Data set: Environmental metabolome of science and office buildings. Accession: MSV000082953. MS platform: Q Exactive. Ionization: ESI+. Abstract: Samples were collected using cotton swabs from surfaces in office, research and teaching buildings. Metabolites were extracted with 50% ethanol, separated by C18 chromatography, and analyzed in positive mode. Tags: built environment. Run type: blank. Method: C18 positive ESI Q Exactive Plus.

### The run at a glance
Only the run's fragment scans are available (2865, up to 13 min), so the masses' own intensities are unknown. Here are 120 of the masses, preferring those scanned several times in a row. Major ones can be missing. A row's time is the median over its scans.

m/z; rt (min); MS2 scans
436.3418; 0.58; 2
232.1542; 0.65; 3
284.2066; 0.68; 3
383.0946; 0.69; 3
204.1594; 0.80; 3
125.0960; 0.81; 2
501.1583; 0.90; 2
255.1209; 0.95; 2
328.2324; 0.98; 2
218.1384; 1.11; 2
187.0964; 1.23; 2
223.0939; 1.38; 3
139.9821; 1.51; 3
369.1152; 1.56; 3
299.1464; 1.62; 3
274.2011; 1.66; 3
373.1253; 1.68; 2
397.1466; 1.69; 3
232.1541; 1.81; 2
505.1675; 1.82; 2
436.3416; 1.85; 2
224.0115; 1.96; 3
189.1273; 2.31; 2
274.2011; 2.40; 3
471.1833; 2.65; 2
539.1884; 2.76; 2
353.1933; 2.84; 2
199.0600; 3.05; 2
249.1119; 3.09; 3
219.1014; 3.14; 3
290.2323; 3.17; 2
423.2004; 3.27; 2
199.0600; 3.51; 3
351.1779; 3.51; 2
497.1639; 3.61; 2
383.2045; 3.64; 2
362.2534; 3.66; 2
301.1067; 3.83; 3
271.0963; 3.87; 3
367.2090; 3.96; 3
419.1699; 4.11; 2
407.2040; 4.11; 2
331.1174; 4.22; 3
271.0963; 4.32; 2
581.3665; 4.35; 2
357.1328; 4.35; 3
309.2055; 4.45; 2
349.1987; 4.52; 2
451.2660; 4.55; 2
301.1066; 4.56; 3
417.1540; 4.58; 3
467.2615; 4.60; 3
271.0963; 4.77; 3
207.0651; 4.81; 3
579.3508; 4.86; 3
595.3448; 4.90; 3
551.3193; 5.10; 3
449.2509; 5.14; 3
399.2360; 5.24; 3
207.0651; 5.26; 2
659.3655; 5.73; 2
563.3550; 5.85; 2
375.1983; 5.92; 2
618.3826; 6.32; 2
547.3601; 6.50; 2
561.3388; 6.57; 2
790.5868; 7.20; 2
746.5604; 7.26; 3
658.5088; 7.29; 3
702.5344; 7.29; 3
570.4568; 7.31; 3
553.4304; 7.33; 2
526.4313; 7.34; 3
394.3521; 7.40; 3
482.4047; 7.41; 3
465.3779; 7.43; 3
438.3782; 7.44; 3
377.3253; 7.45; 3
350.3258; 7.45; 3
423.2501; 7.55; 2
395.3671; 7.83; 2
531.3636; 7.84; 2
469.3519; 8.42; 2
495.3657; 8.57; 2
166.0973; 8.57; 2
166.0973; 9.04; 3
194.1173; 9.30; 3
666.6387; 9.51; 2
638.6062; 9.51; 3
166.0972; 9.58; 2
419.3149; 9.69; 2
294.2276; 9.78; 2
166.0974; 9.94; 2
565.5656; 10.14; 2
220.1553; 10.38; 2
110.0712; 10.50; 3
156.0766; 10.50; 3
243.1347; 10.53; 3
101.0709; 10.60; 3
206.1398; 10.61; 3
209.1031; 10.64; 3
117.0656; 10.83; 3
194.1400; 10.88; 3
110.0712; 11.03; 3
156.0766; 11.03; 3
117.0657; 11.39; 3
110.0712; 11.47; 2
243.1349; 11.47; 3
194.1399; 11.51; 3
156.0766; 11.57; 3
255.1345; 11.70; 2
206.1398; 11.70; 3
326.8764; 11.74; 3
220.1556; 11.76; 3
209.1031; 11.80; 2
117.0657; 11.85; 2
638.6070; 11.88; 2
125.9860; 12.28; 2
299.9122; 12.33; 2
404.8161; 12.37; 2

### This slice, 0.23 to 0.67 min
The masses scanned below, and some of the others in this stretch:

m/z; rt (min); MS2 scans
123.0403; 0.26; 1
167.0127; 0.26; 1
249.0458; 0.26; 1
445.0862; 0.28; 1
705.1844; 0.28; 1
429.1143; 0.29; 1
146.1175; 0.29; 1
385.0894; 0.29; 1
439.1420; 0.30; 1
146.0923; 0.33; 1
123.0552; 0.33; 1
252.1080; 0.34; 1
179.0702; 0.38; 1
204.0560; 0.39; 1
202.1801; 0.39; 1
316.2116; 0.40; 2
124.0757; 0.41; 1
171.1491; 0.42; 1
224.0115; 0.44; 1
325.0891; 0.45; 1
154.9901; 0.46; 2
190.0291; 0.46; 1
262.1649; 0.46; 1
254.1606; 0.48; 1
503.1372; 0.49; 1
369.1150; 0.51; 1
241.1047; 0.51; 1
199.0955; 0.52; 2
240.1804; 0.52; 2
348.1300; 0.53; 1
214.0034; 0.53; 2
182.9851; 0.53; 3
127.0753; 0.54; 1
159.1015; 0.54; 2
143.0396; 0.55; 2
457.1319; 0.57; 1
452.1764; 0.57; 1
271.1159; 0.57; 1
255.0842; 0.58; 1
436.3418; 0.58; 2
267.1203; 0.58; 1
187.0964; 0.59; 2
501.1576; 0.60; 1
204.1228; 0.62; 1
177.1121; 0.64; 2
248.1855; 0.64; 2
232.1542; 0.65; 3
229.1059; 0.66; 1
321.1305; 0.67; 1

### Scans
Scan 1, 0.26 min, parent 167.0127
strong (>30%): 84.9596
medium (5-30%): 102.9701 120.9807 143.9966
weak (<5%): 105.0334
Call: Reads as inorganic or metal-containing ion.

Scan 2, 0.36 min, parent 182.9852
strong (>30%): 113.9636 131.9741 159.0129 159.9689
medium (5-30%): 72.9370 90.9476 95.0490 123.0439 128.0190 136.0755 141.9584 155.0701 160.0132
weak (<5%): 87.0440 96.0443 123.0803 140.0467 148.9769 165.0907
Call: Probably not a sample metabolite as such: iron adduct ion, FeC5H7N2O2+.

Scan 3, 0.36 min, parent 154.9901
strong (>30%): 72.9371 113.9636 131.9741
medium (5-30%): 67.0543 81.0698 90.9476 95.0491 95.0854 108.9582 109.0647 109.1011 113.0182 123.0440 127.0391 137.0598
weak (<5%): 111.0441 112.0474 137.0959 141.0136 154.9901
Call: Probably not a sample metabolite as such: iron adduct ion, FeC4H7N2O+.

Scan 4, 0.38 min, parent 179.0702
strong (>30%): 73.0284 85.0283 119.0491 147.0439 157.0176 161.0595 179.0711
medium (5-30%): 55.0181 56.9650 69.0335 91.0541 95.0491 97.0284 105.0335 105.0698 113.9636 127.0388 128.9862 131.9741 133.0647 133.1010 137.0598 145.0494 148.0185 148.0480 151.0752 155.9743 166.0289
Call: Neutral losses: H2O to 161.0595, CH4O to 147.0439, CH2O2 to 133.0647, C2H4O2 to 119.0491. Fragments with one fitting formula: 151.0752 C9H11O2+, 137.0598 C8H9O2+, 127.0388 C6H7O3+, 105.0698 C8H9+, 97.0284 C5H5O2+, 95.0491 C6H7O+, 91.0541 C7H7+, 85.0283 C4H5O2+, 73.0284 C3H5O2+, 69.0335 C4H5O+, 55.0181 C3H3O+.

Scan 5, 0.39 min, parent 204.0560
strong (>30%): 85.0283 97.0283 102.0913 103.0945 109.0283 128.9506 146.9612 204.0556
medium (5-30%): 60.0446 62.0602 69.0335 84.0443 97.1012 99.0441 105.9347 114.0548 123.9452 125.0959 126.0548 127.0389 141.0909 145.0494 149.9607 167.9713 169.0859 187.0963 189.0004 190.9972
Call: Fragments with one fitting formula: 169.0859 C9H13O3+, 141.0909 C8H13O2+, 127.0389 C6H7O3+, 126.0548 C6H8NO2+, 125.0959 C8H13O+.

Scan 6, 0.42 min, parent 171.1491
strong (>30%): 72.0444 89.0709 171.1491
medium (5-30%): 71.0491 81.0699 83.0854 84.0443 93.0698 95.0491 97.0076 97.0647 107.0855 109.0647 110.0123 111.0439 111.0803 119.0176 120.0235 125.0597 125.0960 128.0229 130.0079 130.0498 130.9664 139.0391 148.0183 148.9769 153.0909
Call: C9H19N2O+; most likely C9H18N2O as [M+H]+. No structure assigned.

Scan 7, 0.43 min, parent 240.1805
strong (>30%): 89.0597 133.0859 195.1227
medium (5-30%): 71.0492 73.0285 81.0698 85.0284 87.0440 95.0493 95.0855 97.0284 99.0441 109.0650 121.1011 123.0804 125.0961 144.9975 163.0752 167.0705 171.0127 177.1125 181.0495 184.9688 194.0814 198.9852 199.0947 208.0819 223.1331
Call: C10H26NO5+; most likely C10H22O5 as [M+NH4]+. No structure assigned. This scan alone may not settle the call.
Possible structures for C10H22O5 [M+NH4]+ (probability):
- 0.15 3,6,9,12-Tetraoxatetradecan-1-ol, CCOCCOCCOCCOCCO
- 0.85 something else
Peak assignments:
- 195.1227 = C8H19O5+ (loss of C2H7N)
- 177.1125 = C8H17O4+
- 125.0961 = C8H13O+
- 123.0804 = C8H11O+
- 121.1011 = C9H13+
- 109.0650 = C7H9O+
- 99.0441 = C5H7O2+
- 97.0284 = C5H5O2+
- 95.0855 = C7H11+
- 95.0493 = C6H7O+
- 89.0597 = C4H9O2+
- 87.0440 = C4H7O2+
- 85.0284 = C4H5O2+
- 81.0698 = C6H9+
- 73.0285 = C3H5O2+
- 71.0492 = C4H7O+

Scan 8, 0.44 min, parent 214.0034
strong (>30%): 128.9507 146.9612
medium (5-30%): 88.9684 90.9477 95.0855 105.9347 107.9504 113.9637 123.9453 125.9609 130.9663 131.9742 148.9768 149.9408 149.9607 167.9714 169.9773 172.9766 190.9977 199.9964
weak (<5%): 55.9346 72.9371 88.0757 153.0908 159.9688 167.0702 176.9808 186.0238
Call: Reads as inorganic or metal-containing ion.

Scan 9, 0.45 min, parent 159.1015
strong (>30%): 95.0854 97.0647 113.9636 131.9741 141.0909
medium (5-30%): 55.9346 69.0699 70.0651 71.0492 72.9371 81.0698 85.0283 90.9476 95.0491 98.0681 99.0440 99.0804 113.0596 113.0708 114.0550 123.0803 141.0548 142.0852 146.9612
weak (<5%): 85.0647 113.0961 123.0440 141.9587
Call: Neutral losses: H2O to 141.0909, 2 H2O to 123.0803, C2H6O to 113.0596, CH2O2 + H2O to 95.0854. Fragments with one fitting formula: 141.0909 C8H13O2+, 114.0550 C5H8NO2+, 113.0708 C5H9N2O+, 113.0596 C6H9O2+, 99.0804 C6H11O+, 99.0440 C5H7O2+, 97.0647 C6H9O+, 95.0854 C7H11+, 85.0283 C4H5O2+, 81.0698 C6H9+, 71.0492 C4H7O+, 69.0699 C5H9+.

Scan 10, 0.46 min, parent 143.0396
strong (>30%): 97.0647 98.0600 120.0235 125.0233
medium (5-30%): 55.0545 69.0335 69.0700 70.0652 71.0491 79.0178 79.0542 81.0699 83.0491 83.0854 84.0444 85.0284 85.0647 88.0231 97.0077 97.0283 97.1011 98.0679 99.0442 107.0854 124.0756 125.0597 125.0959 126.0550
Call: Fragments with one fitting formula: 98.0600 C5H8NO+, 97.0647 C6H9O+, 84.0444 C4H6NO+, 83.0491 C5H7O+, 81.0699 C6H9+, 79.0542 C6H7+, 71.0491 C4H7O+, 70.0652 C4H8N+, 69.0700 C5H9+, 69.0335 C4H5O+.

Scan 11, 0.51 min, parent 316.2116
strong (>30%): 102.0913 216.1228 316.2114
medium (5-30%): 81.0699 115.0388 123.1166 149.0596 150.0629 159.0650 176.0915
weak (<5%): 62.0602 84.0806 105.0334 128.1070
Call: C16H30NO5+; most likely C16H29NO5 as [M+H]+. No structure assigned. Likely class: Fatty Acyls.
Possible structures for C16H29NO5 [M+H]+ (probability):
- 0.11 COC(=O)CCC(=O)OCCN1C(C)(C)CC(O)CC1(C)C
- 0.06 COC(=O)CCC(=O)OC1CC(C)(C)N(CCO)C(C)(C)C1 (in silico)
- 0.83 something else
Peak assignments:
- 316.2114 = precursor
- 216.1228 = C10H18NO4+ (loss of C6H12O)
- 176.0915 = C7H14NO4+ (loss of C9H16O)
- 159.0650 = C7H11O4+ (loss of C9H19NO)
- 149.0596 = C9H9O2+
- 128.1070 = C7H14NO+ (loss of C9H16O4)
- 123.1166 = C9H15+ (loss of C7H15NO5)
- 115.0388 = C5H7O3+
- 105.0334 = C7H5O+
- 102.0913 = C5H12NO+
- 84.0806 = C5H10N+
- 81.0699 = C6H9+
- 62.0602 = C2H8NO+

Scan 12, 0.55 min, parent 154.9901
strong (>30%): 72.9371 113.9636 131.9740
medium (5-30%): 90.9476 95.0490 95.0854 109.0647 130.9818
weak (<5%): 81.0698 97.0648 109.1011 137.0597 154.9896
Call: Reads as inorganic or metal-containing ion.

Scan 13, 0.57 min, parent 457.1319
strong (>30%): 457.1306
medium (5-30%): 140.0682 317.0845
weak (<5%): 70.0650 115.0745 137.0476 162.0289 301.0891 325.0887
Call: C18H26NaO12+; most likely C18H26O12 as [M+Na]+. No structure assigned.

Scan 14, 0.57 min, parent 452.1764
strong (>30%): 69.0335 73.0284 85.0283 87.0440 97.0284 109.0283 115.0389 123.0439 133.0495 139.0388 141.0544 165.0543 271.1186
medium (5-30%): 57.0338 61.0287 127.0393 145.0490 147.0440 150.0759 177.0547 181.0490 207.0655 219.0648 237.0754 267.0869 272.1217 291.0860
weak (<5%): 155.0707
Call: Appears at about the same time as scan 13, and together they fit one molecule, C18H26O12, as [M+Na]+ there and [M+NH4]+ here. [M+NH4]+ of C18H26O12; a weak lead is COc1cc(OC2OC(COC3OCC(O)(CO)C3O)C(O)C(O)C2O)ccc1O or something close to it.
Peak assignments:
- 291.0860 = C15H15O6+
- 237.0754 = C12H13O5+
- 219.0648 = C12H11O4+
- 207.0655 = C11H11O4+
- 181.0490 = C9H9O4+
- 177.0547 = C10H9O3+
- 165.0543 = C9H9O3+
- 155.0707 = C8H11O3+
- 150.0759 = C5H12NO4+
- 147.0440 = C9H7O2+
- 145.0490 = C6H9O4+
- 141.0544 = C7H9O3+
- 139.0388 = C7H7O3+
- 133.0495 = C5H9O4+
- 127.0393 = C6H7O3+
- 123.0439 = C7H7O2+
- 115.0389 = C5H7O3+
- 109.0283 = C6H5O2+
- 97.0284 = C5H5O2+
- 87.0440 = C4H7O2+
- 85.0283 = C4H5O2+
- 73.0284 = C3H5O2+
- 69.0335 = C4H5O+
- 61.0287 = C2H5O2+
- 57.0338 = C3H5O+

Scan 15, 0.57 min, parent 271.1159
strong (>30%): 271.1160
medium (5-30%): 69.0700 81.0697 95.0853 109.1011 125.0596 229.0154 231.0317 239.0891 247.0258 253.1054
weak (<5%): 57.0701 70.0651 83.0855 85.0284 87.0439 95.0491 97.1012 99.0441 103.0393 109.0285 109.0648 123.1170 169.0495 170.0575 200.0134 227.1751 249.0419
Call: Neutral losses: H2O to 253.1054, CH4O to 239.0891. Fragments with one fitting formula: 169.0495 C8H9O4+, 125.0596 C7H9O2+, 123.1170 C9H15+, 109.1011 C8H13+, 109.0648 C7H9O+, 109.0285 C6H5O2+, 103.0393 C4H7O3+, 99.0441 C5H7O2+, 97.1012 C7H13+, 95.0853 C7H11+, 95.0491 C6H7O+, 87.0439 C4H7O2+, 85.0284 C4H5O2+, 83.0855 C6H11+, 81.0697 C6H9+, 70.0651 C4H8N+, 69.0700 C5H9+, 57.0701 C4H9+.

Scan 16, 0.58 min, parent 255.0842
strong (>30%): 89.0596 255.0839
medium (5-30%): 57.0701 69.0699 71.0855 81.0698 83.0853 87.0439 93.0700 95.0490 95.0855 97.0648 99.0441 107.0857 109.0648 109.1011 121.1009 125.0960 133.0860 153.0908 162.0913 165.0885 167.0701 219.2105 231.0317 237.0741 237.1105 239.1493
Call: Tentative composition C10H16NaO6+. Another ion of the same compound would help confirm this.
Peak assignments:
- 255.0839 = precursor
- 237.0741 = C10H14NaO5+ (loss of H2O)
- 167.0701 = C9H11O3+
- 165.0885 = C8H14NaO2+ (loss of C2H2O4)
- 153.0908 = C9H13O2+ (loss of CH3NaO4)
- 133.0860 = C6H13O3+ (loss of C4H3NaO3)
- 125.0960 = C8H13O+ (loss of C2H3NaO5)
- 109.1011 = C8H13+ (loss of C2H3NaO6)
- 109.0648 = C7H9O+ (loss of C3H7NaO5)
- 107.0857 = C8H11+ (loss of C2H5NaO6)
- 99.0441 = C5H7O2+ (loss of C5H9NaO4)
- 97.0648 = C6H9O+ (loss of C4H7NaO5)
- 95.0855 = C7H11+ (loss of C3H5NaO6)
- 95.0490 = C6H7O+ (loss of C4H9NaO5)
- 93.0700 = C7H9+ (loss of C3H7NaO6)
- 89.0596 = C4H9O2+ (loss of C6H7NaO4)
- 87.0439 = C4H7O2+ (loss of C6H9NaO4)
- 83.0853 = C6H11+ (loss of C4H5NaO6)
- 81.0698 = C6H9+ (loss of C4H7NaO6)
- 71.0855 = C5H11+ (loss of C5H5NaO6)
- 69.0699 = C5H9+ (loss of C5H7NaO6)
- 57.0701 = C4H9+ (loss of C6H7NaO6)

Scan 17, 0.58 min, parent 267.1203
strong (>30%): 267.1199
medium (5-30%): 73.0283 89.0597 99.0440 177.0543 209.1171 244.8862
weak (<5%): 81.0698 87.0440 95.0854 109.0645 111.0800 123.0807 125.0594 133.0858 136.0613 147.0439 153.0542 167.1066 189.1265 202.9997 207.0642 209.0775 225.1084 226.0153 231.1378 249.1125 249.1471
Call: C12H20NaO5+; most likely C12H20O5 as [M+Na]+. No structure assigned. This scan alone may not settle the call.
Peak assignments:
- 267.1199 = precursor
- 209.1171 = C12H17O3+
- 209.0775 = C9H14NaO4+ (loss of C3H6O)
- 167.1066 = C10H15O2+ (loss of C2H5NaO3)
- 153.0542 = C8H9O3+
- 147.0439 = C9H7O2+
- 133.0858 = C6H13O3+ (loss of C6H7NaO2)
- 125.0594 = C7H9O2+ (loss of C5H11NaO3)
- 123.0807 = C8H11O+ (loss of C4H9NaO4)
- 111.0800 = C7H11O+ (loss of C5H9NaO4)
- 109.0645 = C7H9O+ (loss of C5H11NaO4)
- 99.0440 = C5H7O2+ (loss of C7H13NaO3)
- 95.0854 = C7H11+ (loss of C5H9NaO5)
- 89.0597 = C4H9O2+ (loss of C8H11NaO3)
- 87.0440 = C4H7O2+ (loss of C8H13NaO3)
- 81.0698 = C6H9+ (loss of C6H11NaO5)
- 73.0283 = C3H5O2+ (loss of C9H15NaO3)

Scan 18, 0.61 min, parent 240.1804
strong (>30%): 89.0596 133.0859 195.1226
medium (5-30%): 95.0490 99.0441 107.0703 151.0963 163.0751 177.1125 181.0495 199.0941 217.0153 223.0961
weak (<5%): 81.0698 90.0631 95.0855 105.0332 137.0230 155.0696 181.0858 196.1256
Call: [M+NH4]+ of C10H22O5; best candidate, uncertain: 3,6,9,12-Tetraoxatetradecan-1-ol, CCOCCOCCOCCOCCO. Likely class: Organooxygen compounds.
Possible structures for C10H22O5 [M+NH4]+ (probability):
- 0.70 3,6,9,12-Tetraoxatetradecan-1-ol, CCOCCOCCOCCOCCO
- 0.30 something else
Peak assignments:
- 195.1226 = C8H19O5+ (loss of C2H7N)
- 177.1125 = C8H17O4+
- 151.0963 = C6H15O4+ (loss of C4H11NO)
- 107.0703 = C4H11O3+ (loss of C6H15NO2)
- 99.0441 = C5H7O2+
- 95.0855 = C7H11+
- 95.0490 = C6H7O+
- 89.0596 = C4H9O2+
- 81.0698 = C6H9+

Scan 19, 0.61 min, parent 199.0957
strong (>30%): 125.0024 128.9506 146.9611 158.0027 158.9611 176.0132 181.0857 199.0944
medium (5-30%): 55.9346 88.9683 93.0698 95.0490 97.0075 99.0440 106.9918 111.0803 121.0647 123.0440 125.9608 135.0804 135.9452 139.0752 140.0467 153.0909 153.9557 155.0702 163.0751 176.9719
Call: C10H15O4+; most likely C10H14O4 as [M+H]+. No structure assigned. Much of the strong signal is not assigned to this ion.

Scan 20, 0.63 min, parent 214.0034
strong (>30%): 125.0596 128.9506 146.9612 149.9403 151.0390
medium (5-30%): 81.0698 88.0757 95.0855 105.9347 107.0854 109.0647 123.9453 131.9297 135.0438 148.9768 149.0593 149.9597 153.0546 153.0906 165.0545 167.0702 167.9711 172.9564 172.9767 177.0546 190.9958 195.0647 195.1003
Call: Probably not a sample metabolite as such: iron adduct ion, FeC6H10N2O3+.

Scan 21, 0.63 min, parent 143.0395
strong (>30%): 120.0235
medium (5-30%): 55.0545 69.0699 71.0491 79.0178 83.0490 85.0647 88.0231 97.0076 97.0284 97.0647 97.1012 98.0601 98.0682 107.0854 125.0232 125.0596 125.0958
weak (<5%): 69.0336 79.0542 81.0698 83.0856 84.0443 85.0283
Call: Fragments with one fitting formula: 98.0601 C5H8NO+, 97.0647 C6H9O+, 83.0490 C5H7O+, 71.0491 C4H7O+, 69.0699 C5H9+.

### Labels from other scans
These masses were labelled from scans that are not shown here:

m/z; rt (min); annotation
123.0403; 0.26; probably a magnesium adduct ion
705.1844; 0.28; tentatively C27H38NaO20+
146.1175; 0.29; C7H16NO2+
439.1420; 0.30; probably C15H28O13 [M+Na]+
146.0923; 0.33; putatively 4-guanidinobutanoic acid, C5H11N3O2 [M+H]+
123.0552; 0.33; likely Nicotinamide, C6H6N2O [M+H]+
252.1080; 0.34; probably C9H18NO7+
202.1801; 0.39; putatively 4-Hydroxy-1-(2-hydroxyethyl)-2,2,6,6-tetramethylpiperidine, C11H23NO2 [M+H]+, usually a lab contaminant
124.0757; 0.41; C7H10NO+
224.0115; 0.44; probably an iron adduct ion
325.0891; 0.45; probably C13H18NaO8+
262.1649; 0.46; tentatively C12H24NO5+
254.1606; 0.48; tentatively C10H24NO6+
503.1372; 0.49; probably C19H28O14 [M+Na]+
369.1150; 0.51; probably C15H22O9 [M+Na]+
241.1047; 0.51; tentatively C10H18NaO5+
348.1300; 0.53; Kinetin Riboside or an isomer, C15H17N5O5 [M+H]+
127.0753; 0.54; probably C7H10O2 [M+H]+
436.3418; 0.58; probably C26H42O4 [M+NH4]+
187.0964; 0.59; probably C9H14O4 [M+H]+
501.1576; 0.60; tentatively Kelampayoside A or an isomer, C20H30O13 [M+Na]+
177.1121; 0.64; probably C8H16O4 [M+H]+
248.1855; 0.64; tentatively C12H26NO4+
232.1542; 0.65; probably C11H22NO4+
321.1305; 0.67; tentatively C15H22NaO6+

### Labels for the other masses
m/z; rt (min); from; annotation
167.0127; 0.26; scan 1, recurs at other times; probably an inorganic or metal-containing ion (perhaps background, or a peak's tail)
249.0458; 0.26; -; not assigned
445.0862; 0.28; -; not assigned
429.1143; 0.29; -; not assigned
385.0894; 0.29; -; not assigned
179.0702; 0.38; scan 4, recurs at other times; not assigned (perhaps background, or a peak's tail)
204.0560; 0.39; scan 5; not assigned
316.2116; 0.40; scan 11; probably C16H29NO5 [M+H]+
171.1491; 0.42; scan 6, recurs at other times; probably C9H18N2O [M+H]+ (perhaps background, or a peak's tail)
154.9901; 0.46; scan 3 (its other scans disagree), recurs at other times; probably an iron adduct ion (perhaps background, or a peak's tail)
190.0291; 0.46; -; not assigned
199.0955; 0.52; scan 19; probably C10H14O4 [M+H]+ (the spectrum may be mixed)
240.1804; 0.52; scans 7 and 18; tentatively 3,6,9,12-Tetraoxatetradecan-1-ol, C10H22O5 [M+NH4]+, usually a lab contaminant
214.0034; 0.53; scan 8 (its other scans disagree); probably an inorganic or metal-containing ion
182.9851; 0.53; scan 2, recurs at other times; probably an iron adduct ion (perhaps background, or a peak's tail)
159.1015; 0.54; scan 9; not assigned
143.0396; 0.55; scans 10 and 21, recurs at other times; not assigned (perhaps background, or a peak's tail)
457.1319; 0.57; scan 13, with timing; probably [M+Na]+ of the molecule that gives 452.1764 (C18H26O12)
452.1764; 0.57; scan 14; tentatively COc1cc(OC2OC(COC3OCC(O)(CO)C3O)C(O)C(O)C2O)ccc1O or an isomer, C18H26O12 [M+NH4]+
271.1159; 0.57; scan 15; not assigned
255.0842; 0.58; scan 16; tentatively C10H16NaO6+
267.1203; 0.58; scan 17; probably C12H20O5 [M+Na]+
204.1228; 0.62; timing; probably [M+NH4]+ of the molecule that gives 187.0964 (C9H14O4)
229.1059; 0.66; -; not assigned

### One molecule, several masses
- At 0.57 min, 2 masses probably come from one molecule, tentatively COc1cc(OC2OC(COC3OCC(O)(CO)C3O)C(O)C(O)C2O)ccc1O or an isomer (C18H26O12): 452.1764 [M+NH4]+ and 457.1319 [M+Na]+.
- At 0.59 min, 2 masses probably come from one molecule, C9H14O4: 187.0964 [M+H]+ and 204.1228 [M+NH4]+.